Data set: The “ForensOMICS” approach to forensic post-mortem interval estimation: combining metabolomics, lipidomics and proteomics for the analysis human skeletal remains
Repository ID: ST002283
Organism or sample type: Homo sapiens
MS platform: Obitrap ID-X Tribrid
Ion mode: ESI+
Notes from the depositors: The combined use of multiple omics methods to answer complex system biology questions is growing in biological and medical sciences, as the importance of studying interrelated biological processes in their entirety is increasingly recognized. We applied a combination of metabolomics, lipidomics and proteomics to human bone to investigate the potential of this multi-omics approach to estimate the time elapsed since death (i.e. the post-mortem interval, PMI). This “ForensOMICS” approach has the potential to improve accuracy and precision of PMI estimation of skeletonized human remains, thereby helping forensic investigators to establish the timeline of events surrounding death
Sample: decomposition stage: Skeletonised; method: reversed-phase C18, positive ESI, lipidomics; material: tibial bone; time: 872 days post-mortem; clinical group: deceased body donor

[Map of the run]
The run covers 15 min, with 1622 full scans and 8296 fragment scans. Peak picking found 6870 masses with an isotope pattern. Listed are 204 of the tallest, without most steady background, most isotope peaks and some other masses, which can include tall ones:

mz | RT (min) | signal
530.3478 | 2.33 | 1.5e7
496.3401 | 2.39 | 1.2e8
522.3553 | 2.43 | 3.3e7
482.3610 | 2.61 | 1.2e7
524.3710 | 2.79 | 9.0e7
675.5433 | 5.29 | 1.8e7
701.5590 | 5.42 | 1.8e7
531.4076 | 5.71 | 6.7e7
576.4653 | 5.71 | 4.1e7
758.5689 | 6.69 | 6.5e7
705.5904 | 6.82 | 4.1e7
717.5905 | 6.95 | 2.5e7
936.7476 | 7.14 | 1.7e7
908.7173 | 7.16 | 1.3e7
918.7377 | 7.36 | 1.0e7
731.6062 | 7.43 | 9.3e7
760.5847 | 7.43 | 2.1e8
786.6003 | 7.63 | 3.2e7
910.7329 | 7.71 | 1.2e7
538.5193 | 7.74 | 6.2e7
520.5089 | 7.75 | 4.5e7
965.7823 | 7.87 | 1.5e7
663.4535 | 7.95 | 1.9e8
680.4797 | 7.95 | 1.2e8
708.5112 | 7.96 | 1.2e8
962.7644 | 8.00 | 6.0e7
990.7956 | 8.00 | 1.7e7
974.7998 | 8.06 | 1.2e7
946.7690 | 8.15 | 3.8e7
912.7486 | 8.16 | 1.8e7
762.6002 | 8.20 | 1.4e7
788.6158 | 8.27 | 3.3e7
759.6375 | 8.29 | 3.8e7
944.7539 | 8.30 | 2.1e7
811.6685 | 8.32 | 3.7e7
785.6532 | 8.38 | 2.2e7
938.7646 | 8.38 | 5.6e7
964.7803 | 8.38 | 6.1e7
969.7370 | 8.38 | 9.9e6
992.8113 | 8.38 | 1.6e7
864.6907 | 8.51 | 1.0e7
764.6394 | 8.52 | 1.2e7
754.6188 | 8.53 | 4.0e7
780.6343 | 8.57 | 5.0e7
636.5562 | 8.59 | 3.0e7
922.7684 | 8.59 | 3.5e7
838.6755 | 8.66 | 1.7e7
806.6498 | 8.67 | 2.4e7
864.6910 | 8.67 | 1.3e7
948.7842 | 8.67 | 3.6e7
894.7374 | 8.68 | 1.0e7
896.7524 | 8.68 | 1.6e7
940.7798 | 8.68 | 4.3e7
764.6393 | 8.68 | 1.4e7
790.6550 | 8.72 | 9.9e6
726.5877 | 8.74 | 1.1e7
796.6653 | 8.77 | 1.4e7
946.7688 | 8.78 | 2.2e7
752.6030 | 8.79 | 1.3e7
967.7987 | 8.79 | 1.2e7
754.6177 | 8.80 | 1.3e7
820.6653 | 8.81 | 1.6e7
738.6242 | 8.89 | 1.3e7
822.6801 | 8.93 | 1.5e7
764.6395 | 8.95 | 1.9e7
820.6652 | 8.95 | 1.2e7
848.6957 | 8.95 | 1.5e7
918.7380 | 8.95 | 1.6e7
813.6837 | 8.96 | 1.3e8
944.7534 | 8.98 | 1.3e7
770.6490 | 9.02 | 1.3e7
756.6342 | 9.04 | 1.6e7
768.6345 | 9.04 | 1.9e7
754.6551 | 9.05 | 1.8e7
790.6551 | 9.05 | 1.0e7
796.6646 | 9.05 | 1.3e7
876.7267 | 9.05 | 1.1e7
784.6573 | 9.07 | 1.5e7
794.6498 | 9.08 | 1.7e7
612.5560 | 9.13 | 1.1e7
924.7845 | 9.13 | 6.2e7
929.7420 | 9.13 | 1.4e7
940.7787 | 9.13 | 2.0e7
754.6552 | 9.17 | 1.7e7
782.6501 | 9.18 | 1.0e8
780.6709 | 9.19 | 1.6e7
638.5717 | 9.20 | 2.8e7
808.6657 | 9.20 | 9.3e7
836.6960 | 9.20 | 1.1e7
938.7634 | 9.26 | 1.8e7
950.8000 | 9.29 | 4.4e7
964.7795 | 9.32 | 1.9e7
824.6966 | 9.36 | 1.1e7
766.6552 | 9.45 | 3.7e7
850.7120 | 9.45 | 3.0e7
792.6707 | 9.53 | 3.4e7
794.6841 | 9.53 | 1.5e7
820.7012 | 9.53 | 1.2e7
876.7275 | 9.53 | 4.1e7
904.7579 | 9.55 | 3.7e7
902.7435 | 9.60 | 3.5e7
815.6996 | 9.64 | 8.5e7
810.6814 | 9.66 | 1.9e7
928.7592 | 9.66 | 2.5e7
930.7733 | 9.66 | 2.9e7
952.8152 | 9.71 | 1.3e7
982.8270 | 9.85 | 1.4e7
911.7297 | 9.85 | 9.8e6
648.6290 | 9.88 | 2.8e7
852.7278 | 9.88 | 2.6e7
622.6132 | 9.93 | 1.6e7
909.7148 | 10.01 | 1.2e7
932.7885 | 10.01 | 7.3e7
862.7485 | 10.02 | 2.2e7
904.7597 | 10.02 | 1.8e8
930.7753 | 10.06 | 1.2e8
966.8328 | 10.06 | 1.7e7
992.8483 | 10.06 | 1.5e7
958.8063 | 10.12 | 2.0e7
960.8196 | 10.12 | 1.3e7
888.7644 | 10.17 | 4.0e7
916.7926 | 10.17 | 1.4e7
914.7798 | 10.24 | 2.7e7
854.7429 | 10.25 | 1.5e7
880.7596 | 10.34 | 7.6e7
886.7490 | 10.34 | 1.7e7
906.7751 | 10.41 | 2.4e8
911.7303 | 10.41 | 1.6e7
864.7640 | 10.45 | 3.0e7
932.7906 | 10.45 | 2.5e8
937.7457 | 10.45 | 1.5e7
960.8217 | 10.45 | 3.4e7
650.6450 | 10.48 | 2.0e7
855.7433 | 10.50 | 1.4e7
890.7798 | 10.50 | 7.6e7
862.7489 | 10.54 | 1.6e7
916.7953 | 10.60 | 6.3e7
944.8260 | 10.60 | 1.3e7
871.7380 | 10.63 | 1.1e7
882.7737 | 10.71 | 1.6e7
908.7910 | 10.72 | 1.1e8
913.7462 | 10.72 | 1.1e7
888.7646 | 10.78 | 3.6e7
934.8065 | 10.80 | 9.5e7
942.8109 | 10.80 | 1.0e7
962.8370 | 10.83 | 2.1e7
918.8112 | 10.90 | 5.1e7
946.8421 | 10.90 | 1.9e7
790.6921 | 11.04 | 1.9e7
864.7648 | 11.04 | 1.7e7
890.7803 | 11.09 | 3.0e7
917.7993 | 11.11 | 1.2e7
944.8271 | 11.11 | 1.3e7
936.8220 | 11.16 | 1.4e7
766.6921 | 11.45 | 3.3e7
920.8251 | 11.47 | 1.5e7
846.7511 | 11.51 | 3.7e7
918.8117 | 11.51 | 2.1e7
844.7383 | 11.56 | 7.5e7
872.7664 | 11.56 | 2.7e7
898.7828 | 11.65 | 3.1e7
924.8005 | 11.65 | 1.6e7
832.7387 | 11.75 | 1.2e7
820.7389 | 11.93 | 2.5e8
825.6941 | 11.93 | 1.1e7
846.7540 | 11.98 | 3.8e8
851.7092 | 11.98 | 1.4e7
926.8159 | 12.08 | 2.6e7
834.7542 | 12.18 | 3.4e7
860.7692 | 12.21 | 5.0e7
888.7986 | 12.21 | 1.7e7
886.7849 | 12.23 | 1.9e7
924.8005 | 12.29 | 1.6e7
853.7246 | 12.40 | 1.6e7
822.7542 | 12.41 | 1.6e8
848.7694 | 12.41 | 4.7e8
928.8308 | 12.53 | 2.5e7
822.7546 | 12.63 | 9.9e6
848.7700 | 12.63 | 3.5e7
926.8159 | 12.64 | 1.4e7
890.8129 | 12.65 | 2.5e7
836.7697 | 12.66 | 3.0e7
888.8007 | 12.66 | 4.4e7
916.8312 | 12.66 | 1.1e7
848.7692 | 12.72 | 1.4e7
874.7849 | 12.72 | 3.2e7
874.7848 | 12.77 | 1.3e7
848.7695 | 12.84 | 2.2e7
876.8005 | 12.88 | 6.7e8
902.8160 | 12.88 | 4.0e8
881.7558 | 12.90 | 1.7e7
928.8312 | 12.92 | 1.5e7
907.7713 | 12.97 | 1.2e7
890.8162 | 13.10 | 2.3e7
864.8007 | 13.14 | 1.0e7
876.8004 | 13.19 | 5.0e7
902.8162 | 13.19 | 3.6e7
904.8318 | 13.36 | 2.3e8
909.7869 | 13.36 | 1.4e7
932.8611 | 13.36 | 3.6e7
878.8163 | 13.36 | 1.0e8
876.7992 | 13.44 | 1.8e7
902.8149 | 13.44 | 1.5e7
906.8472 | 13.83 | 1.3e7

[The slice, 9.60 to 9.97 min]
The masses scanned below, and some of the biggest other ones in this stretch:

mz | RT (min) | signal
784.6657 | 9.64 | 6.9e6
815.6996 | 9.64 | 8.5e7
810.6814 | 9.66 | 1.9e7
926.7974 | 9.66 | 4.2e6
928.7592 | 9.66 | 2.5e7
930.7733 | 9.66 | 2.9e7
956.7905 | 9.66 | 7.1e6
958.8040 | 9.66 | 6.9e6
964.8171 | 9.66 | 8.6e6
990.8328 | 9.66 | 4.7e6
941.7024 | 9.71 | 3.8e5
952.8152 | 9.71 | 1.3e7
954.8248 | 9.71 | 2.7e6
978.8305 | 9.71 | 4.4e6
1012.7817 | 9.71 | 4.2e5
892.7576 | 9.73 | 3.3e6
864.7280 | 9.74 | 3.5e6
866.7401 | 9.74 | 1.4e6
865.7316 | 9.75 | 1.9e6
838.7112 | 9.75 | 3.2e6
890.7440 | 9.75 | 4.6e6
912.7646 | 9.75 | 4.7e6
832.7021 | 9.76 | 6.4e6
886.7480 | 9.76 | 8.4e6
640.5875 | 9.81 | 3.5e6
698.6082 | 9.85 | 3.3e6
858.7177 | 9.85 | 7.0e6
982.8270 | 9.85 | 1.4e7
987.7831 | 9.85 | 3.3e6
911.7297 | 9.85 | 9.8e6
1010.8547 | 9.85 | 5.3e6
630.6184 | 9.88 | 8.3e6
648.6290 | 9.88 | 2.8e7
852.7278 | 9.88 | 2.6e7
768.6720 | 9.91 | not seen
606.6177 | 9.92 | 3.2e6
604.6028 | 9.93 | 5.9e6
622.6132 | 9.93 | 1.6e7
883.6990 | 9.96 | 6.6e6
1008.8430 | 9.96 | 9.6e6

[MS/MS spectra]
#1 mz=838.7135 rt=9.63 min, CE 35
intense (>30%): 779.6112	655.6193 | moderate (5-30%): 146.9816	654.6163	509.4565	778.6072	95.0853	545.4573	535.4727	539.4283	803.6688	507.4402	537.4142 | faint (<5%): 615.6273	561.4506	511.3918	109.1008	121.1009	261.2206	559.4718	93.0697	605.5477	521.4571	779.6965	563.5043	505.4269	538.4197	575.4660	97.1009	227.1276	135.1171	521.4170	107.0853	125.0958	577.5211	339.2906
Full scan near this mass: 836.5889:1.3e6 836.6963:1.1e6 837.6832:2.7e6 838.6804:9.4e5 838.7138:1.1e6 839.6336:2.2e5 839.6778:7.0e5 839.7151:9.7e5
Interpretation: The ion is C50H96NO8+. A better scan would help confirm this.

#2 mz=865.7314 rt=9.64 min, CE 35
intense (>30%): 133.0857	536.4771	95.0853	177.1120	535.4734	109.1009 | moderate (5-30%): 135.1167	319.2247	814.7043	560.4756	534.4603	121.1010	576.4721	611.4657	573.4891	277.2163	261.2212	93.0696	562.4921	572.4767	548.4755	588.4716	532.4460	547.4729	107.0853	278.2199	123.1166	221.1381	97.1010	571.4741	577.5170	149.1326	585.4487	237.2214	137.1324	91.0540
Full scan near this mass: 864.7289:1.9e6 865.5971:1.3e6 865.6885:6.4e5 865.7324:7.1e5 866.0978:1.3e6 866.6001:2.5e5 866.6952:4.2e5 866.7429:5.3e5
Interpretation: The ion is C56H97O6+. A better scan would help confirm this. The spectrum may be mixed.
Peaks:
- 91.0540: C7H7+
- 93.0696: C7H9+
- 95.0853: C7H11+
- 97.1010: C7H13+
- 107.0853: C8H11+
- 109.1009: C8H13+
- 123.1166: C9H15+
- 137.1324: C10H17+
- 149.1326: C11H17+
- 237.2214: C16H29O+
- 261.2212: C18H29O+
- 277.2163: C18H29O2+
- 319.2247: C20H31O3+
- 532.4460: C34H60O4+•
- 535.4734: C34H63O4+
- 547.4729: C35H63O4+
- 562.4921: C36H66O4+•
- 572.4767: C37H64O4+•
- 573.4891: C37H65O4+
- 576.4721: C36H64O5+•
- 577.5170: C37H69O4+
- 585.4487: C37H61O5+
- 588.4716: C37H64O5+•
- 611.4657: C39H63O5+
- 814.7043: C52H94O6+•

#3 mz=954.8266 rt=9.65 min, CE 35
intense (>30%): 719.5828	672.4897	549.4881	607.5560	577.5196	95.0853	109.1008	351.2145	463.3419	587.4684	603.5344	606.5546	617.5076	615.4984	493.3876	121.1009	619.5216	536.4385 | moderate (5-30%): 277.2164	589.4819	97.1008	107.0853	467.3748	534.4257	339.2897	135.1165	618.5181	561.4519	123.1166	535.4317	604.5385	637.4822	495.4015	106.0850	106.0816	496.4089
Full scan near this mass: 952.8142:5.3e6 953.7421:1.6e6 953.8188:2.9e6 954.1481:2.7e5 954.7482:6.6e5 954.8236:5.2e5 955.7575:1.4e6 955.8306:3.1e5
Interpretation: Fragments with one fitting formula: 123.1166 C9H15+, 109.1008 C8H13+, 107.0853 C8H11+, 97.1008 C7H13+, 95.0853 C7H11+. Formula: undetermined. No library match. The spectrum may be mixed.

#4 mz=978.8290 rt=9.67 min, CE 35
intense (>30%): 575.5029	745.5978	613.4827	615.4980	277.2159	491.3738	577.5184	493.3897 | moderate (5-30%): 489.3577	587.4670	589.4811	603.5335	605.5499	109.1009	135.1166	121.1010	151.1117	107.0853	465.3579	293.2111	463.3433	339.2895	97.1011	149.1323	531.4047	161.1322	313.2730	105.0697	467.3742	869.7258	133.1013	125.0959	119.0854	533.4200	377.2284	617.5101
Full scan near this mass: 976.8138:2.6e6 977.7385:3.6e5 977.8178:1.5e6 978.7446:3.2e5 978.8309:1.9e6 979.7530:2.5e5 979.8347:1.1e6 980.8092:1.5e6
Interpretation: Fragments with one fitting formula: 161.1322 C12H17+, 151.1117 C10H15O+, 149.1323 C11H17+, 125.0959 C8H13O+, 119.0854 C9H11+, 109.1009 C8H13+, 107.0853 C8H11+, 105.0697 C8H9+, 97.1011 C7H13+. Formula: undetermined. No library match.

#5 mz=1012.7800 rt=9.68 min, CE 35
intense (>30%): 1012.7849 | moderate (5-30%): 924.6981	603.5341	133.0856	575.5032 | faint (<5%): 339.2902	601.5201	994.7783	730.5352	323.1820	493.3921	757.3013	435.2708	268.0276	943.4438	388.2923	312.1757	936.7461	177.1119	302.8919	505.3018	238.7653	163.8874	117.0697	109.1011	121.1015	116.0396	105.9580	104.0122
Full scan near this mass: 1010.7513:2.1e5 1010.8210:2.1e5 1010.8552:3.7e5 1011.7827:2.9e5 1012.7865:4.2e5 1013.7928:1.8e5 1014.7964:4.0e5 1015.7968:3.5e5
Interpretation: Fragments with one fitting formula: 117.0697 C9H9+, 109.1011 C8H13+. Formula: undetermined. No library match.

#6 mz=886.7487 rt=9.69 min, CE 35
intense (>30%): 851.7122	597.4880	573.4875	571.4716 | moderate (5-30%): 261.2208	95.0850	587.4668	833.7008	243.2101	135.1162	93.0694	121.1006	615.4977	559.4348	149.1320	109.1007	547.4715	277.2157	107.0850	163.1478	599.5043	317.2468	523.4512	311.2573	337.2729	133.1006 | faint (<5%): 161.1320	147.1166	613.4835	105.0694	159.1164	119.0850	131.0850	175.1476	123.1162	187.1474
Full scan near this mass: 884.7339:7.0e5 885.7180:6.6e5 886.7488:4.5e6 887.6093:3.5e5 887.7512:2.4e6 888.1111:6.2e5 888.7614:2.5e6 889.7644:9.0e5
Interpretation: C55H100NO7+; most likely C55H96O7 as [M+NH4]+. No structure assigned. Likely class: Glycerolipids.
Peaks:
- 93.0694: C7H9+
- 95.0850: C7H11+
- 105.0694: C8H9+
- 107.0850: C8H11+
- 109.1007: C8H13+
- 119.0850: C9H11+
- 123.1162: C9H15+
- 131.0850: C10H11+
- 147.1166: C11H15+
- 149.1320: C11H17+
- 159.1164: C12H15+
- 161.1320: C12H17+
- 163.1478: C12H19+
- 175.1476: C13H19+
- 187.1474: C14H19+
- 243.2101: C18H27+
- 261.2208: C18H29O+
- 277.2157: C18H29O2+
- 311.2573: C19H35O3+
- 317.2468: C21H33O2+
- 337.2729: C21H37O3+
- 523.4512: C36H59O2+
- 547.4715: C35H63O4+
- 559.4348: C35H59O5+
- 571.4716: C37H63O4+
- 573.4875: C37H65O4+
- 587.4668: C37H63O5+
- 597.4880: C39H65O4+
- 599.5043: C39H67O4+
- 613.4835: C39H65O5+
- 615.4977: C39H67O5+
- 833.7008: C55H93O5+
- 851.7122: C55H95O6+

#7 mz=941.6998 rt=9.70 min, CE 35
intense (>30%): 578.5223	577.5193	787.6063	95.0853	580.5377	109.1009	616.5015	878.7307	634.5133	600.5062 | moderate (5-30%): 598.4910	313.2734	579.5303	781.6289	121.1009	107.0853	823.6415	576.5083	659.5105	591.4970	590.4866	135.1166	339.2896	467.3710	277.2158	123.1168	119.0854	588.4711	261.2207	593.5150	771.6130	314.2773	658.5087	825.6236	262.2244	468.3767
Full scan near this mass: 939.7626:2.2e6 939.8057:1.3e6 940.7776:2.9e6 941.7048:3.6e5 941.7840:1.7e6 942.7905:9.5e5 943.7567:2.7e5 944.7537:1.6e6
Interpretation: Fragments with one fitting formula: 123.1168 C9H15+, 119.0854 C9H11+, 109.1009 C8H13+, 107.0853 C8H11+, 95.0853 C7H11+. Formula: undetermined. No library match. The spectrum may be mixed.

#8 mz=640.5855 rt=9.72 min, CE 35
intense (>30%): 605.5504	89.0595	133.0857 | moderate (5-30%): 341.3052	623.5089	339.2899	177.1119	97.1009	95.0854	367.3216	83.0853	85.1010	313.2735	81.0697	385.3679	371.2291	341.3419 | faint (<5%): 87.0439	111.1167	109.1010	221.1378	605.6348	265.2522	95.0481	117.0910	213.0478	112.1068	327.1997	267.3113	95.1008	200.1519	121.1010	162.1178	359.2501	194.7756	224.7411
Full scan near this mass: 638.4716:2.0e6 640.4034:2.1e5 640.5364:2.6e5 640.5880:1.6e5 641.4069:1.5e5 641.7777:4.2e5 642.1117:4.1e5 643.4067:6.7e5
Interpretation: The ion is C39H78NO5+.
Peaks:
- 81.0697: C6H9+
- 83.0853: C6H11+
- 85.1010: C6H13+
- 87.0439: C4H7O2+
- 95.0854: C7H11+
- 97.1009: C7H13+
- 109.1010: C8H13+
- 111.1167: C8H15+
- 313.2735: C19H37O3+
- 339.2899: C21H39O3+
- 341.3052: C21H41O3+
- 341.3419: C22H45O2+
- 367.3216: C23H43O3+
- 385.3679: C24H49O3+
- 605.5504: C39H73O4+

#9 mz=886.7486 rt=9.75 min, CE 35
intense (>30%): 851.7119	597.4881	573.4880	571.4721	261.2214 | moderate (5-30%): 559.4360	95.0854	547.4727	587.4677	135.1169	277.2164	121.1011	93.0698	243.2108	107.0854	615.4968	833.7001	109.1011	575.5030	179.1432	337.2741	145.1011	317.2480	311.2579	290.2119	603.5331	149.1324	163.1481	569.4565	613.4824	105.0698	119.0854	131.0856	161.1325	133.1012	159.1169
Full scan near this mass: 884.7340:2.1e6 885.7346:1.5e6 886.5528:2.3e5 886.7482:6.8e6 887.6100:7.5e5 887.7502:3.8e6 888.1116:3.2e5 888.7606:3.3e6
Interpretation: C55H100NO7+; most likely C55H96O7 as [M+NH4]+. No structure assigned. Likely class: Glycerolipids.
Peaks:
- 93.0698: C7H9+
- 95.0854: C7H11+
- 105.0698: C8H9+
- 107.0854: C8H11+
- 109.1011: C8H13+
- 119.0854: C9H11+
- 131.0856: C10H11+
- 145.1011: C11H13+
- 149.1324: C11H17+
- 159.1169: C12H15+
- 161.1325: C12H17+
- 163.1481: C12H19+
- 179.1432: C12H19O+
- 243.2108: C18H27+
- 261.2214: C18H29O+
- 277.2164: C18H29O2+
- 290.2119: C18H28NO2+
- 311.2579: C19H35O3+
- 317.2480: C21H33O2+
- 337.2741: C21H37O3+
- 547.4727: C35H63O4+
- 559.4360: C35H59O5+
- 569.4565: C37H61O4+
- 571.4721: C37H63O4+
- 573.4880: C37H65O4+
- 575.5030: C37H67O4+
- 587.4677: C37H63O5+
- 597.4881: C39H65O4+
- 603.5331: C39H71O4+
- 613.4824: C39H65O5+
- 615.4968: C39H67O5+
- 833.7001: C55H93O5+
- 851.7119: C55H95O6+

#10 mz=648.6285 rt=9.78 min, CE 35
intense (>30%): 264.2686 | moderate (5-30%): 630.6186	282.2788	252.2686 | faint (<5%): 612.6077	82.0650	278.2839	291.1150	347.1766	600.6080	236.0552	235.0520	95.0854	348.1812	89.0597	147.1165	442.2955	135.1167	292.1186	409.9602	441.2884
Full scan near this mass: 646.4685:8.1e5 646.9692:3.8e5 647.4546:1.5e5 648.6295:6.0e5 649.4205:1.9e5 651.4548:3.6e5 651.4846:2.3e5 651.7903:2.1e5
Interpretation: ceramide; Cer 18:1;O2/24:1; C42H81NO3; [M+H]+.
Peaks:
- 252.2686: C17H34N+
- 264.2686: C18H34N+
- 282.2788: C18H36NO+
- 612.6077: C42H78NO+
- 630.6186: C42H80NO2+

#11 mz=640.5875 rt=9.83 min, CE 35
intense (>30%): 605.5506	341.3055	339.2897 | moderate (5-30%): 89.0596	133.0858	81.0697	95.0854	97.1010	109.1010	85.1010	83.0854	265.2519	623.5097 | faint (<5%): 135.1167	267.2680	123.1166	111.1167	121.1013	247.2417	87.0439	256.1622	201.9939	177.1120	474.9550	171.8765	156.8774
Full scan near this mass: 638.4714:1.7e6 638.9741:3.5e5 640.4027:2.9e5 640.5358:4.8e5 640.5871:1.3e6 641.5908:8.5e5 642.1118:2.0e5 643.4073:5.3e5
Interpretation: Lipid: DG 18:0_18:1 (C39H74O5, [M+NH4]+).
Peaks:
- 81.0697: C6H9+
- 83.0854: C6H11+
- 85.1010: C6H13+
- 95.0854: C7H11+
- 97.1010: C7H13+
- 109.1010: C8H13+
- 265.2519: C18H33O+
- 339.2897: C21H39O3+
- 341.3055: C21H41O3+
- 605.5506: C39H73O4+

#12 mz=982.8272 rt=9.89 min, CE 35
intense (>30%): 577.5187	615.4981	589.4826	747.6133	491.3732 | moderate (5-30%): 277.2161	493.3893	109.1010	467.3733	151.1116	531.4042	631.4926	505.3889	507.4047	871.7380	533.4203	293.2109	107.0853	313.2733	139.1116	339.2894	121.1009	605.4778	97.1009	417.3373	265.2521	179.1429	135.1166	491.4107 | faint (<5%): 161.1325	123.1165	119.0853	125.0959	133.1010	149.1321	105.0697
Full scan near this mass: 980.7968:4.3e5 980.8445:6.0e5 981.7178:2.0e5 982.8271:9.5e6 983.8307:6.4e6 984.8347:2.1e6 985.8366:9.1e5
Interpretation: Fragments with one fitting formula: 151.1116 C10H15O+, 139.1116 C9H15O+, 109.1010 C8H13+, 107.0853 C8H11+, 97.1009 C7H13+. Formula: undetermined. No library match.

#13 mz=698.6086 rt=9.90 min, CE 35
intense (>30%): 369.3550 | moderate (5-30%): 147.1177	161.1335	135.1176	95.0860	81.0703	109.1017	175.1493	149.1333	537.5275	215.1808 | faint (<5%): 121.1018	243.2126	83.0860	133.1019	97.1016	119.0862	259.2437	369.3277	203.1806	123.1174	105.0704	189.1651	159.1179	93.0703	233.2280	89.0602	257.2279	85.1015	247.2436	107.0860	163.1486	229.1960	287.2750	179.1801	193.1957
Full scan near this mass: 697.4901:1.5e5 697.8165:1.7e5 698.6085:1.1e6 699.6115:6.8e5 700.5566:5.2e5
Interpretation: Best ion formula, uncertain: C45H80NO4+. The call may need more than this one scan.

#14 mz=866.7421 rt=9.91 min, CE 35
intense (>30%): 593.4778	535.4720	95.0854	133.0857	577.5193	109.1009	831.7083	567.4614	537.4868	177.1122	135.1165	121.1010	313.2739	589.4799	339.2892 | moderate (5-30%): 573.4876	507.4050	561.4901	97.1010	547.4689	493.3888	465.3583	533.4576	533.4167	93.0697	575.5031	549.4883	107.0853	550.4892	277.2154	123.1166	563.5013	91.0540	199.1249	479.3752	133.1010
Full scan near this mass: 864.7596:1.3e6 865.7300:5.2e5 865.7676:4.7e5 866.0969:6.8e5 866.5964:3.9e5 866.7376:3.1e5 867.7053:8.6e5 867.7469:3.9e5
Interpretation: Fragments with one fitting formula: 123.1166 C9H15+, 109.1009 C8H13+, 107.0853 C8H11+, 97.1010 C7H13+, 95.0854 C7H11+, 93.0697 C7H9+, 91.0540 C7H7+. Commonly read as 91.0540 (benzyl or tropylium), though other structures fit. Formula: undetermined. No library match. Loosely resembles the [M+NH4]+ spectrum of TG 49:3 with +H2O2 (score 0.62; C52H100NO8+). The spectrum may be mixed.

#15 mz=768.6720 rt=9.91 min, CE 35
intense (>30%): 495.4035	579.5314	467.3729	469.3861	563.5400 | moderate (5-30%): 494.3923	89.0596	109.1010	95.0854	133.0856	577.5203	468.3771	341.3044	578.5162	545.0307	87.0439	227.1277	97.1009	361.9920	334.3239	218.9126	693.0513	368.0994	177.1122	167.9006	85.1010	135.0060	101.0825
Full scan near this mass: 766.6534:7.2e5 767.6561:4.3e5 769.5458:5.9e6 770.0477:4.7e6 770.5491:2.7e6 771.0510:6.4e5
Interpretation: Best ion formula, uncertain: C46H90NO7+.
Peaks:
- 85.1010: C6H13+
- 87.0439: C4H7O2+
- 95.0854: C7H11+
- 97.1009: C7H13+
- 109.1010: C8H13+
- 227.1277: C12H19O4+
- 341.3044: C21H41O3+
- 467.3729: C28H51O5+
- 469.3861: C28H53O5+
- 495.4035: C30H55O5+
- 563.5400: C37H71O3+
- 577.5203: C37H69O4+
- 579.5314: C37H71O4+

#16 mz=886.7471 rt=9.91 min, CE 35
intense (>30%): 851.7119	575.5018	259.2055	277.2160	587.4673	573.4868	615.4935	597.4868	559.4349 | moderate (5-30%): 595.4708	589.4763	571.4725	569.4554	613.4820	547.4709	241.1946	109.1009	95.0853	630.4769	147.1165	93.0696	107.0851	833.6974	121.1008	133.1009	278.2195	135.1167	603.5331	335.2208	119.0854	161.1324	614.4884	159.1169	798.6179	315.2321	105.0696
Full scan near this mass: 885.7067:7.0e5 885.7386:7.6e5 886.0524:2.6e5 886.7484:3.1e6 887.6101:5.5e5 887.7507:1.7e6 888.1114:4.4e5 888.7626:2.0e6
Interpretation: Best ion formula, uncertain: C55H100NO7+.
Peaks:
- 93.0696: C7H9+
- 95.0853: C7H11+
- 105.0696: C8H9+
- 107.0851: C8H11+
- 109.1009: C8H13+
- 119.0854: C9H11+
- 147.1165: C11H15+
- 159.1169: C12H15+
- 161.1324: C12H17+
- 241.1946: C18H25+
- 259.2055: C18H27O+
- 277.2160: C18H29O2+
- 315.2321: C21H31O2+
- 335.2208: C20H31O4+
- 547.4709: C35H63O4+
- 559.4349: C35H59O5+
- 569.4554: C37H61O4+
- 571.4725: C37H63O4+
- 573.4868: C37H65O4+
- 575.5018: C37H67O4+
- 587.4673: C37H63O5+
- 597.4868: C39H65O4+
- 603.5331: C39H71O4+
- 613.4820: C39H65O5+
- 614.4884: C39H66O5+•
- 833.6974: C55H93O5+
- 851.7119: C55H95O6+

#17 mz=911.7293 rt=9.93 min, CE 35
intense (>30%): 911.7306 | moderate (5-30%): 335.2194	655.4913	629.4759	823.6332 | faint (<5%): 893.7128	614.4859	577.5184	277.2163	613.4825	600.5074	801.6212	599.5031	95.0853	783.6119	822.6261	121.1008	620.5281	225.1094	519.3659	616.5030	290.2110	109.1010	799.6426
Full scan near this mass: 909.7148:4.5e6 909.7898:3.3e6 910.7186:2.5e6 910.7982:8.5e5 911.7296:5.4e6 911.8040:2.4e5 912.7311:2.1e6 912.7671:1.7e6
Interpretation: Best ion formula, uncertain: C55H100NaO8+.
Peaks:
- 95.0853: C7H11+
- 109.1010: C8H13+
- 225.1094: C10H18NaO4+
- 277.2163: C18H29O2+
- 335.2194: C18H32NaO4+
- 577.5184: C37H69O4+
- 599.5031: C39H67O4+
- 613.4825: C39H65O5+
- 614.4859: C37H67NaO5+•
- 655.4913: C39H68NaO6+
- 783.6119: C47H84NaO7+
- 911.7306: C55H100NaO8+ (precursor)

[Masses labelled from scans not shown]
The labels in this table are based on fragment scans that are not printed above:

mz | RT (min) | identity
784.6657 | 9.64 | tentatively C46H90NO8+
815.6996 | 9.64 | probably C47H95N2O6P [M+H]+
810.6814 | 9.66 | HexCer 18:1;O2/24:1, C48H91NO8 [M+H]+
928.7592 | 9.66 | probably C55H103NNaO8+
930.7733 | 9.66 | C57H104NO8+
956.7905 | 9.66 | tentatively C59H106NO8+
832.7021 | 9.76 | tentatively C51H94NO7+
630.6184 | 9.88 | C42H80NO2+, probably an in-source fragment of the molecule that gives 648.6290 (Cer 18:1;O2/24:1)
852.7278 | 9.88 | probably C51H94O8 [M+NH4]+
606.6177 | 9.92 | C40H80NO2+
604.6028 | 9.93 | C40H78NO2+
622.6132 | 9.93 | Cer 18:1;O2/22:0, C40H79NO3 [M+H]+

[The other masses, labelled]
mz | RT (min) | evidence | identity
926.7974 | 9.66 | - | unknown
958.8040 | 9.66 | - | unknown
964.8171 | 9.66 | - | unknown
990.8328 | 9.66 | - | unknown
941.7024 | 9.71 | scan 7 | unknown
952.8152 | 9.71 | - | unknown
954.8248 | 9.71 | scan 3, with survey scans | probably an isotope peak of 952.8152
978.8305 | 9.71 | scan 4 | unknown
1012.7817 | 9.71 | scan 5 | unknown
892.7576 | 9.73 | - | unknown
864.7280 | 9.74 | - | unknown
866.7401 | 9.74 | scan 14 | unknown
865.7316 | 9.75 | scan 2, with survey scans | probably an isotope peak of 864.7280, and not the ion that its scan alone suggests
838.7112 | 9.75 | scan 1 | probably C50H96NO8+
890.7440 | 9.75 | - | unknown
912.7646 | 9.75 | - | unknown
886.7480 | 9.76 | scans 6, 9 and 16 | probably C55H96O7 [M+NH4]+
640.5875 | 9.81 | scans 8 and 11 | DG 18:0_18:1, C39H74O5 [M+NH4]+
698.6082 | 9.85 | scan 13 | tentatively C45H80NO4+
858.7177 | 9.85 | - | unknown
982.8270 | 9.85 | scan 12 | unknown
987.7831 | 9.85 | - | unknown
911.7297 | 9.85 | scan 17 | tentatively C55H100NaO8+
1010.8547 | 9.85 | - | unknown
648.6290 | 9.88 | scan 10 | Cer 18:1;O2/24:1, C42H81NO3 [M+H]+
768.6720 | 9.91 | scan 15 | tentatively C46H90NO7+ (not in the survey scan, so doubtful)
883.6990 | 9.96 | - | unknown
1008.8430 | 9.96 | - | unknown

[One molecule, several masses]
- At 9.88 min, 2 masses probably come from one molecule, Cer 18:1;O2/24:1 (C42H81NO3): 648.6290 [M+H]+ and 630.6184 fragment.